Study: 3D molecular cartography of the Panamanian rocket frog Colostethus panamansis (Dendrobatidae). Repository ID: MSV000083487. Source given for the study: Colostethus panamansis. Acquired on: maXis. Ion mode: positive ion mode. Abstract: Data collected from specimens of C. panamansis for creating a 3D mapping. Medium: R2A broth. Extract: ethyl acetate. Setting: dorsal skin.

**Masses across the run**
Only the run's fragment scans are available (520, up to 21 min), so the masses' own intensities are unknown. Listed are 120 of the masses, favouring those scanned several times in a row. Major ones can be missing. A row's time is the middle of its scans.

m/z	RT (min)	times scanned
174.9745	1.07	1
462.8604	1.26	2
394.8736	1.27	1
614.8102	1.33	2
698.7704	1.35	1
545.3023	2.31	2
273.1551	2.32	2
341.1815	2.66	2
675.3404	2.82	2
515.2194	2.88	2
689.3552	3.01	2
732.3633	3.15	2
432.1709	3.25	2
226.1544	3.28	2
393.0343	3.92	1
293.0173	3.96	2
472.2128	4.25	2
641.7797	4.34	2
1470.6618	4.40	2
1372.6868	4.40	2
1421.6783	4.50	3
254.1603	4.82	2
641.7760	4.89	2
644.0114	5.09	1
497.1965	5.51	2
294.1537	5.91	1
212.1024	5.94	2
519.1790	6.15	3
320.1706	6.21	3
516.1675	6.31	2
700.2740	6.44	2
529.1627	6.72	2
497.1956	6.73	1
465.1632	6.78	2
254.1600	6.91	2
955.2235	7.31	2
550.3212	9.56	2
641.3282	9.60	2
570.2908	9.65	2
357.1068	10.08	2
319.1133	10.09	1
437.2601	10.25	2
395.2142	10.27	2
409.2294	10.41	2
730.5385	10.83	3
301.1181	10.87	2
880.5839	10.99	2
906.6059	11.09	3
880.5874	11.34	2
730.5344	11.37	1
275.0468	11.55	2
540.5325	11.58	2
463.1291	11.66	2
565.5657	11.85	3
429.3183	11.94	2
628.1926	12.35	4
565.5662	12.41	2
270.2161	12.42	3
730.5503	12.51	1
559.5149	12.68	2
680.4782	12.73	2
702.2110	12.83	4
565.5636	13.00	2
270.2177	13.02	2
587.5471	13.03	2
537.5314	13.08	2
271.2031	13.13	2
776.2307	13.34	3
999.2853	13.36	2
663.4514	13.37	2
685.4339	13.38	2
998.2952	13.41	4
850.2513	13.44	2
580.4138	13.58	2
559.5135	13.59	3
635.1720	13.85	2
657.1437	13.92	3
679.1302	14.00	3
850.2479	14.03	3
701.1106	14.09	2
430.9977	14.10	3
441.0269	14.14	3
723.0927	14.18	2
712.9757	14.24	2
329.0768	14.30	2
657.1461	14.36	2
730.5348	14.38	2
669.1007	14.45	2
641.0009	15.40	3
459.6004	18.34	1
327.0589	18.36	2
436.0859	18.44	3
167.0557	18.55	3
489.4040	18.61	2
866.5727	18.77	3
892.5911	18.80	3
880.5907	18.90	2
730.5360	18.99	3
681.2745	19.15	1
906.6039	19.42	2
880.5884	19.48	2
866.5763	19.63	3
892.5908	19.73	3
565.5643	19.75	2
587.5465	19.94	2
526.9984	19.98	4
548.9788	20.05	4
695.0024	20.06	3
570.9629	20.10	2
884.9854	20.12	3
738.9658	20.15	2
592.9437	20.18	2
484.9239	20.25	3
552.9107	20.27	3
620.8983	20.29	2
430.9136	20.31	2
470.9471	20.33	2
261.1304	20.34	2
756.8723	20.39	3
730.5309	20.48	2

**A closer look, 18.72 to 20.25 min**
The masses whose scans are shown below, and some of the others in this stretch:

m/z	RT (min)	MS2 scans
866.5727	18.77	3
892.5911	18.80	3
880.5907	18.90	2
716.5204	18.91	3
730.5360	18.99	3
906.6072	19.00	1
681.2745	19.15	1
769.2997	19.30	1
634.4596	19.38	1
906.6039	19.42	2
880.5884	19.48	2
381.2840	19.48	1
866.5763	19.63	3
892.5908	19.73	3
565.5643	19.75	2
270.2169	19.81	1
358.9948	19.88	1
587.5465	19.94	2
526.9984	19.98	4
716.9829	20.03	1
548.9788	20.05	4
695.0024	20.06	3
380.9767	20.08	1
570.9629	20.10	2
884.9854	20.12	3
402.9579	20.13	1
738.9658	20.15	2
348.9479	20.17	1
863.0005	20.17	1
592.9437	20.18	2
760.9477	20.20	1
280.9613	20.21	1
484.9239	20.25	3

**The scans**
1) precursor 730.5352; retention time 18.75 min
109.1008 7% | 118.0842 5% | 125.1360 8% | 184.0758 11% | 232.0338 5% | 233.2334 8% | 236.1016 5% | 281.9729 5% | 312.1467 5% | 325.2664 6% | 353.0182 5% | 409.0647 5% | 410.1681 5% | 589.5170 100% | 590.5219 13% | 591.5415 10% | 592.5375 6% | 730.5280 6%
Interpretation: Composition C40H77NO8P+; not identified further. (p = 0.93). Class: Glycerophospholipids.
Assigned peaks: 109.1008 C8H13+ | 184.0758 C12H10NO+ | 589.5170 C38H69O4+

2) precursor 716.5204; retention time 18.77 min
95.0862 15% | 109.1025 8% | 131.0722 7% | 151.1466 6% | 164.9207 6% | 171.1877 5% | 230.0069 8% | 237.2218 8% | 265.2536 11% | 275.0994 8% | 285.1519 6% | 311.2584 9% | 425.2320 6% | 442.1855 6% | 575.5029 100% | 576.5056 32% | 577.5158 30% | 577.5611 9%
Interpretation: [M+H]+ of PE 34:2, C39H74NO8P (rule-based lipid annotation).
Assigned peaks: 95.0862 C7H11+ | 109.1025 C8H13+ | 151.1466 C11H19+ | 237.2218 C16H29O+ | 265.2536 C18H33O+ | 311.2584 C19H35O3+ | 425.2320 C19H38O8P+ | 575.5029 C37H67O4+ | 577.5611 C38H73O3+

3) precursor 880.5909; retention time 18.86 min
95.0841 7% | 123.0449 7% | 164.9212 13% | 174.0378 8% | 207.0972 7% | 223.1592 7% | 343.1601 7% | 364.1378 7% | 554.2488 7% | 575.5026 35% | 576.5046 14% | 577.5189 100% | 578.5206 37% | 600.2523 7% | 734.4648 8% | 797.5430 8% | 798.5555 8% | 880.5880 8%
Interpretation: Ion formula probably C45H87NO13P+. (p = 0.60).
Assigned peaks: 95.0841 C7H11+ | 123.0449 C7H7O2+ | 174.0378 C6H8NO5+ | 575.5026 C37H67O4+ | 577.5189 C37H69O4+ | 880.5880 C45H87NO13P+ (precursor)

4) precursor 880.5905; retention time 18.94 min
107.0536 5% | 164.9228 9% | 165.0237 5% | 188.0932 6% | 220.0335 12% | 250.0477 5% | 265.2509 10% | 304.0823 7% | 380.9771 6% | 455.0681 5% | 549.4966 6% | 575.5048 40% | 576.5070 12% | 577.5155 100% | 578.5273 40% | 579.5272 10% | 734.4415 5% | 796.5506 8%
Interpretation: Ion formula probably C45H87NO13P+. (p = 0.70). Class: Glycerophospholipids.
Assigned peaks: 188.0932 C8H14NO4+ | 265.2509 C18H33O+ | 549.4966 C32H70O4P+ | 575.5048 C37H67O4+ | 578.5273 C33H73NO4P+

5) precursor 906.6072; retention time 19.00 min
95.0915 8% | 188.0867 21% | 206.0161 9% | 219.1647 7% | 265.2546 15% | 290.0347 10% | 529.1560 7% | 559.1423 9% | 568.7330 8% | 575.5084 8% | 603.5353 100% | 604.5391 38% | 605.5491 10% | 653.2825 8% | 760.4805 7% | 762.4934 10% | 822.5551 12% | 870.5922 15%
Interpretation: Ion formula probably C47H89NO13P+. (p = 0.84).
Assigned peaks: 265.2546 C18H33O+ | 575.5084 C37H67O4+ | 603.5353 C39H71O4+

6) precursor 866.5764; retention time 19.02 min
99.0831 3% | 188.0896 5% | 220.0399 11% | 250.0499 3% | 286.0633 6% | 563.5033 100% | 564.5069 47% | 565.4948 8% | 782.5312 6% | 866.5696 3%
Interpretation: Ion formula probably C44H85NO13P+. (p = 0.66).
Assigned peaks: 188.0896 C8H14NO4+ | 563.5033 C36H67O4+ | 565.4948 C32H70O5P+ | 782.5312 C43H77NO9P+ | 866.5696 C44H85NO13P+ (precursor)

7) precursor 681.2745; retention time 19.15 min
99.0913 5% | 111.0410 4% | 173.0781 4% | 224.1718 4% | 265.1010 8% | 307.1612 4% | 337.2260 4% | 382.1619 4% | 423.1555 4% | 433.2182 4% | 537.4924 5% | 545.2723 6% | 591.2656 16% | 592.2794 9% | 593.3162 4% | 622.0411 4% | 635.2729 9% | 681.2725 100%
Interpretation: Losses from the precursor: CH2O2 to 635.2729. Low-mass fragments fit 99.0913 C5H11N2+. Formula: undetermined. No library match.

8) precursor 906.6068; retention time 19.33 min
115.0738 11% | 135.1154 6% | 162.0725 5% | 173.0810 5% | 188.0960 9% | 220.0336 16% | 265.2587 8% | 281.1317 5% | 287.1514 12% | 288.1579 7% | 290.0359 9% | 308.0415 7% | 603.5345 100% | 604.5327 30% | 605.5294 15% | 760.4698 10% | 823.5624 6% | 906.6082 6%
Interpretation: Ion formula probably C47H89NO13P+. (p = 0.63).
Assigned peaks: 115.0738 C6H11O2+ | 135.1154 C10H15+ | 173.0810 C8H13O4+ | 308.0415 C13H10NO8+ | 603.5345 C39H71O4+ | 604.5327 C38H70NO4+ | 760.4698 C39H71NO11P+ | 906.6082 C47H89NO13P+ (precursor)

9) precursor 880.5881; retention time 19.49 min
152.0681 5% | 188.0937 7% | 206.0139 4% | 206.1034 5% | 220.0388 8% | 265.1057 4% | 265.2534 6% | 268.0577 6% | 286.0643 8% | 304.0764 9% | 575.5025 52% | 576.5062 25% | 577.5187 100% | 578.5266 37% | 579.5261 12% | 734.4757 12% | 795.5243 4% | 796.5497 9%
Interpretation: C45H87NO13P+; most likely C45H86NO13P as [M+H]+. No structure assigned. (p = 0.94). Class: Glycerophospholipids.
Assigned peaks: 188.0937 C8H14NO4+ | 206.1034 C8H16NO5+ | 265.2534 C18H33O+ | 575.5025 C37H67O4+ | 577.5187 C37H69O4+ | 578.5266 C33H73NO4P+

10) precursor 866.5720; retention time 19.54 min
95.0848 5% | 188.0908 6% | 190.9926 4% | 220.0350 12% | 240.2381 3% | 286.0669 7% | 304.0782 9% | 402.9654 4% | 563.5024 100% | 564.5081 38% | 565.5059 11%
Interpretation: Ion formula probably C44H85NO13P+. (p = 0.66).
Assigned peaks: 95.0848 C7H11+ | 188.0908 C8H14NO4+ | 563.5024 C36H67O4+

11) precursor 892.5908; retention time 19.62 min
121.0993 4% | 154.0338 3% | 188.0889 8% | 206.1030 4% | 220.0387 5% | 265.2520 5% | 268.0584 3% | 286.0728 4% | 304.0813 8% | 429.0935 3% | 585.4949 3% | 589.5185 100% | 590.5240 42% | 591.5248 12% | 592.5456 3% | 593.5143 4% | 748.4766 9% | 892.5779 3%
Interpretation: Ion formula probably C46H87NO13P+. (p = 0.69).
Assigned peaks: 265.2520 C18H33O+ | 286.0728 C15H12NO5+ | 589.5185 C38H69O4+

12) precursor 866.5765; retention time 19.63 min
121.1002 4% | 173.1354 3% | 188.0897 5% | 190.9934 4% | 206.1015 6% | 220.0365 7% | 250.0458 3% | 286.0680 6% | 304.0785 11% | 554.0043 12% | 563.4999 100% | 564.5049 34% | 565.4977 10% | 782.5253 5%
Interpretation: Ion formula probably C44H85NO13P+. (p = 0.66).
Assigned peaks: 121.1002 C9H13+ | 188.0897 C8H14NO4+ | 190.9934 C2H8O8P+ | 206.1015 C8H16NO5+ | 220.0365 C7H11NO5P+ | 565.4977 C32H70O5P+

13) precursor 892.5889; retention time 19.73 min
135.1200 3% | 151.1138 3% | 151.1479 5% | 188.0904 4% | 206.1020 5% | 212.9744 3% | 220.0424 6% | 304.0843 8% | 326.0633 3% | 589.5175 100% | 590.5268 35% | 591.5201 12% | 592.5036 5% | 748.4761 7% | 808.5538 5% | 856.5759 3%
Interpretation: Ion formula probably C46H87NO13P+. (p = 0.69).
Assigned peaks: 151.1479 C11H19+ | 188.0904 C8H14NO4+ | 206.1020 C8H16NO5+ | 590.5268 C34H73NO4P+ | 592.5036 C33H71NO5P+

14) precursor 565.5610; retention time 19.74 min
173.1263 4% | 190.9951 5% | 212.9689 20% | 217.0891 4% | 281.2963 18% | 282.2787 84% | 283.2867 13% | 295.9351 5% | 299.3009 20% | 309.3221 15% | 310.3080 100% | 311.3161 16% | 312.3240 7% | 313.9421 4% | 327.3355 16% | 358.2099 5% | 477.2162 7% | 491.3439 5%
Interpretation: Tentatively N-[2-(hexadecanoylamino)ethyl]octadecanamide, CCCCCCCCCCCCCCCCCC(=O)NCCNC(=O)CCCCCCCCCCCCCCC or a related isomer (C36H72N2O2, [M+H]+). (p = 0.52).
Ranked candidates for C36H72N2O2 [M+H]+: 0.41 N-[2-(hexadecanoylamino)ethyl]octadecanamide, CCCCCCCCCCCCCCCCCC(=O)NCCNC(=O)CCCCCCCCCCCCCCC | 0.59 something else
Assigned peaks: 281.2963 C18H37N2+ | 282.2787 C18H36NO+ | 310.3080 C20H40NO+ | 312.3240 C20H42NO+ | 327.3355 C20H43N2O+

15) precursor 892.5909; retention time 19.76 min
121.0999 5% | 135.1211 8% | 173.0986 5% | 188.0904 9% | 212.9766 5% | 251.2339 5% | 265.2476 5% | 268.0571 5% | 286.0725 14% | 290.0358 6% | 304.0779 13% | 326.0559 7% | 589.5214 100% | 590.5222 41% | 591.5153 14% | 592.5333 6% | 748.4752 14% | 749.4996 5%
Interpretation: Ion formula probably C46H87NO13P+. (p = 0.74). Class: Glycerophospholipids.
Assigned peaks: 121.0999 C9H13+ | 188.0904 C8H14NO4+ | 268.0571 C8H15NO7P+ | 286.0725 C15H12NO5+ | 326.0559 C17H13NO4P+ | 589.5214 C38H69O4+ | 592.5333 C37H70NO4+ | 748.4752 C38H71NO11P+

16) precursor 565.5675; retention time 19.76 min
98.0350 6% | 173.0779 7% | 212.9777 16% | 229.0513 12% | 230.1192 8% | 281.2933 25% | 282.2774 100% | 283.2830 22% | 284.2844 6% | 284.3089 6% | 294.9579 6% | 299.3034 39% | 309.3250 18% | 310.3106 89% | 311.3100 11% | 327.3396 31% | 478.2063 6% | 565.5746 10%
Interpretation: Tentatively N-[2-(hexadecanoylamino)ethyl]octadecanamide, CCCCCCCCCCCCCCCCCC(=O)NCCNC(=O)CCCCCCCCCCCCCCC or a related isomer (C36H72N2O2, [M+H]+). (p = 0.52).
Ranked candidates for C36H72N2O2 [M+H]+: 0.41 N-[2-(hexadecanoylamino)ethyl]octadecanamide, CCCCCCCCCCCCCCCCCC(=O)NCCNC(=O)CCCCCCCCCCCCCCC | 0.59 something else
Assigned peaks: 281.2933 C18H37N2+ | 282.2774 C18H36NO+ | 299.3034 C18H39N2O+ | 309.3250 C20H41N2+ | 310.3106 C20H40NO+ | 327.3396 C20H43N2O+

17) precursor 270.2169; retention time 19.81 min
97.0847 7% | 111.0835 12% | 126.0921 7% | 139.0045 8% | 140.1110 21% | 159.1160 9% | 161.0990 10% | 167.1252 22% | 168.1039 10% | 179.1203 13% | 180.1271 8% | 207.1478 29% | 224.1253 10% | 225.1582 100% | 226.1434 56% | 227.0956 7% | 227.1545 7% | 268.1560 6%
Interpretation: Losses from the precursor: C2H7N to 225.1582. Formula: undetermined. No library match.

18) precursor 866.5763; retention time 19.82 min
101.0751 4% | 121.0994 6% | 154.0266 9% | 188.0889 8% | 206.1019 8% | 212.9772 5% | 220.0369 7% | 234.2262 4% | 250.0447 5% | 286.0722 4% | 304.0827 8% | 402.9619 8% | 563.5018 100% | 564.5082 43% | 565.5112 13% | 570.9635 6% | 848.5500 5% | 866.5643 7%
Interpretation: Ion formula probably C44H85NO13P+. (p = 0.66).
Assigned peaks: 121.0994 C9H13+ | 154.0266 C3H9NO4P+ | 206.1019 C8H16NO5+ | 212.9772 C4H6O8P+ | 286.0722 C15H12NO5+ | 564.5082 C32H71NO4P+

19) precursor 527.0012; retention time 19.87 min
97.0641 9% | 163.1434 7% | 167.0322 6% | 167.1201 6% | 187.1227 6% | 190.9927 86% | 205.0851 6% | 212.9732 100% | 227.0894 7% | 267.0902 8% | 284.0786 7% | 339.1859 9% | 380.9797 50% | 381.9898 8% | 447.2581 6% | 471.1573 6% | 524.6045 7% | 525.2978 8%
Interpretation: Reads as inorganic or metal-containing ion. A better scan would help confirm this. (p = 0.67)

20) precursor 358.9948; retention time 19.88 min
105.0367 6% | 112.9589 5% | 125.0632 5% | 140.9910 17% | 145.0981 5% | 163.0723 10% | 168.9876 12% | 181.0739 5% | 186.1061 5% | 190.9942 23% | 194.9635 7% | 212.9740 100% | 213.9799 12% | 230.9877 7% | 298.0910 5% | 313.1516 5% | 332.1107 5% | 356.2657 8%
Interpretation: Reads as inorganic or metal-containing ion. A better scan would help confirm this. (p = 0.66)

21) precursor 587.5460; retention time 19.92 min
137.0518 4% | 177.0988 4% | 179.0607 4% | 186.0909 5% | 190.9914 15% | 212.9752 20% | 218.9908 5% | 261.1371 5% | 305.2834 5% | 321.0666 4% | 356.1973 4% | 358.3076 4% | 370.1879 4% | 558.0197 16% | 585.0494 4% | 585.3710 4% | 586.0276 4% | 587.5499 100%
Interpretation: Composition C36H72N2NaO2+; not identified further. This ion alone may not settle the call.

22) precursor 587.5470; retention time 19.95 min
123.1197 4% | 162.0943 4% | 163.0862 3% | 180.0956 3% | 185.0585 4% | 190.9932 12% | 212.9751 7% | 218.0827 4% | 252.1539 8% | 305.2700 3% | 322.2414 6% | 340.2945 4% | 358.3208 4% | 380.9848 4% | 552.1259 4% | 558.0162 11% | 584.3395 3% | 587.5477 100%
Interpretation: Composition C36H72N2NaO2+; not identified further. This ion alone may not settle the call.

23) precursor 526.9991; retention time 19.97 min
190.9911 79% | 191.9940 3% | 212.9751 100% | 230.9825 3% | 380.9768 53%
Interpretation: Reads as inorganic or metal-containing ion. (p = 0.80)

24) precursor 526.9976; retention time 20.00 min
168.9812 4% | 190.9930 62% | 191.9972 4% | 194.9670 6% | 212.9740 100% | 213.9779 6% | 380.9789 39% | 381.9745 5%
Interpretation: Reads as inorganic or metal-containing ion. A better scan would help confirm this. (p = 0.78)

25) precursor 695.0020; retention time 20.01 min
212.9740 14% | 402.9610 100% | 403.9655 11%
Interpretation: Reads as inorganic or metal-containing ion. (p = 0.80)

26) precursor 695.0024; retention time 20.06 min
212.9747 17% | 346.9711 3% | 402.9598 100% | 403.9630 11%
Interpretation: Reads as inorganic or metal-containing ion. (p = 0.80)

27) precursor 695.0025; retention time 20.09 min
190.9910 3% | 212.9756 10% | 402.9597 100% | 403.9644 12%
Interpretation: Reads as inorganic or metal-containing ion. (p = 0.80)

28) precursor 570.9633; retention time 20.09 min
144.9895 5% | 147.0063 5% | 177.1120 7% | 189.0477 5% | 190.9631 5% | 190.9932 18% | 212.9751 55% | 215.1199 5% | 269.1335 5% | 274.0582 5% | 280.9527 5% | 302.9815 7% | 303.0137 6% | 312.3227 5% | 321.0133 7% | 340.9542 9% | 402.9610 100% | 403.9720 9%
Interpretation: Reads as inorganic or metal-containing ion. A better scan would help confirm this. (p = 0.78)

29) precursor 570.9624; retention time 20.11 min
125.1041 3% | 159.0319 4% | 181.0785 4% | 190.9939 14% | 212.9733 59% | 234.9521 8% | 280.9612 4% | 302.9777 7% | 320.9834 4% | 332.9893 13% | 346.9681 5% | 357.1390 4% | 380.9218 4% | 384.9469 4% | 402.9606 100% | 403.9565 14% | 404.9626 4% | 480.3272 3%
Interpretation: Reads as inorganic or metal-containing ion. (p = 0.80)

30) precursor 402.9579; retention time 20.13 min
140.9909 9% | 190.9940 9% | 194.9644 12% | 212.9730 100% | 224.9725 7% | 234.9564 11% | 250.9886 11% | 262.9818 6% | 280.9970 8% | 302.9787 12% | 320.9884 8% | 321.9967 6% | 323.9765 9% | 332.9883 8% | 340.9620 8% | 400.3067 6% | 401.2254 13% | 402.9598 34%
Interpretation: Reads as inorganic or metal-containing ion. (p = 0.80)

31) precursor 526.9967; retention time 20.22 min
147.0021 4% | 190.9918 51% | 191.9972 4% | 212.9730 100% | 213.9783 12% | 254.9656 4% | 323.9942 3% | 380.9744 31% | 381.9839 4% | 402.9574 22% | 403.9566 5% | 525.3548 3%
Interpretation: Reads as inorganic or metal-containing ion. (p = 0.80)

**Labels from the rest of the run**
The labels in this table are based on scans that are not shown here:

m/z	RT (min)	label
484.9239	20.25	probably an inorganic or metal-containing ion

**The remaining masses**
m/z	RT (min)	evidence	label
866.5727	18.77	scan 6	tentatively C44H85NO13P+
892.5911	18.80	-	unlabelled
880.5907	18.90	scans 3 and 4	tentatively C45H87NO13P+
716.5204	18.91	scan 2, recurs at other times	PE 34:2, C39H74NO8P [M+H]+ (perhaps background, or a peak's tail)
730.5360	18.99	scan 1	C40H77NO8P+
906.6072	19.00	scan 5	tentatively C47H89NO13P+
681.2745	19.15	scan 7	unlabelled
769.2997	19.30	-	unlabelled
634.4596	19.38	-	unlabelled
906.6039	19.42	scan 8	tentatively C47H89NO13P+
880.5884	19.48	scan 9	probably C45H86NO13P [M+H]+
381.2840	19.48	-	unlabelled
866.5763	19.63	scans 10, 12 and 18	tentatively C44H85NO13P+
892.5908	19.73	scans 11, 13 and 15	tentatively C46H87NO13P+
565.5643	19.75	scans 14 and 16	tentatively N-[2-(hexadecanoylamino)ethyl]octadecanamide or an isomer, C36H72N2O2 [M+H]+, usually a lab contaminant
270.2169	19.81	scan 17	unlabelled
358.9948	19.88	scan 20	probably an inorganic or metal-containing ion
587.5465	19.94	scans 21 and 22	probably C36H72N2NaO2+
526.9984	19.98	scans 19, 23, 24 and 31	probably an inorganic or metal-containing ion
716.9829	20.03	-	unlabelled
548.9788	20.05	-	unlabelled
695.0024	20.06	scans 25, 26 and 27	probably an inorganic or metal-containing ion
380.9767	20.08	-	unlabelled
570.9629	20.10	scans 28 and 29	probably an inorganic or metal-containing ion
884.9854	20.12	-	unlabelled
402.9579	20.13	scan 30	probably an inorganic or metal-containing ion
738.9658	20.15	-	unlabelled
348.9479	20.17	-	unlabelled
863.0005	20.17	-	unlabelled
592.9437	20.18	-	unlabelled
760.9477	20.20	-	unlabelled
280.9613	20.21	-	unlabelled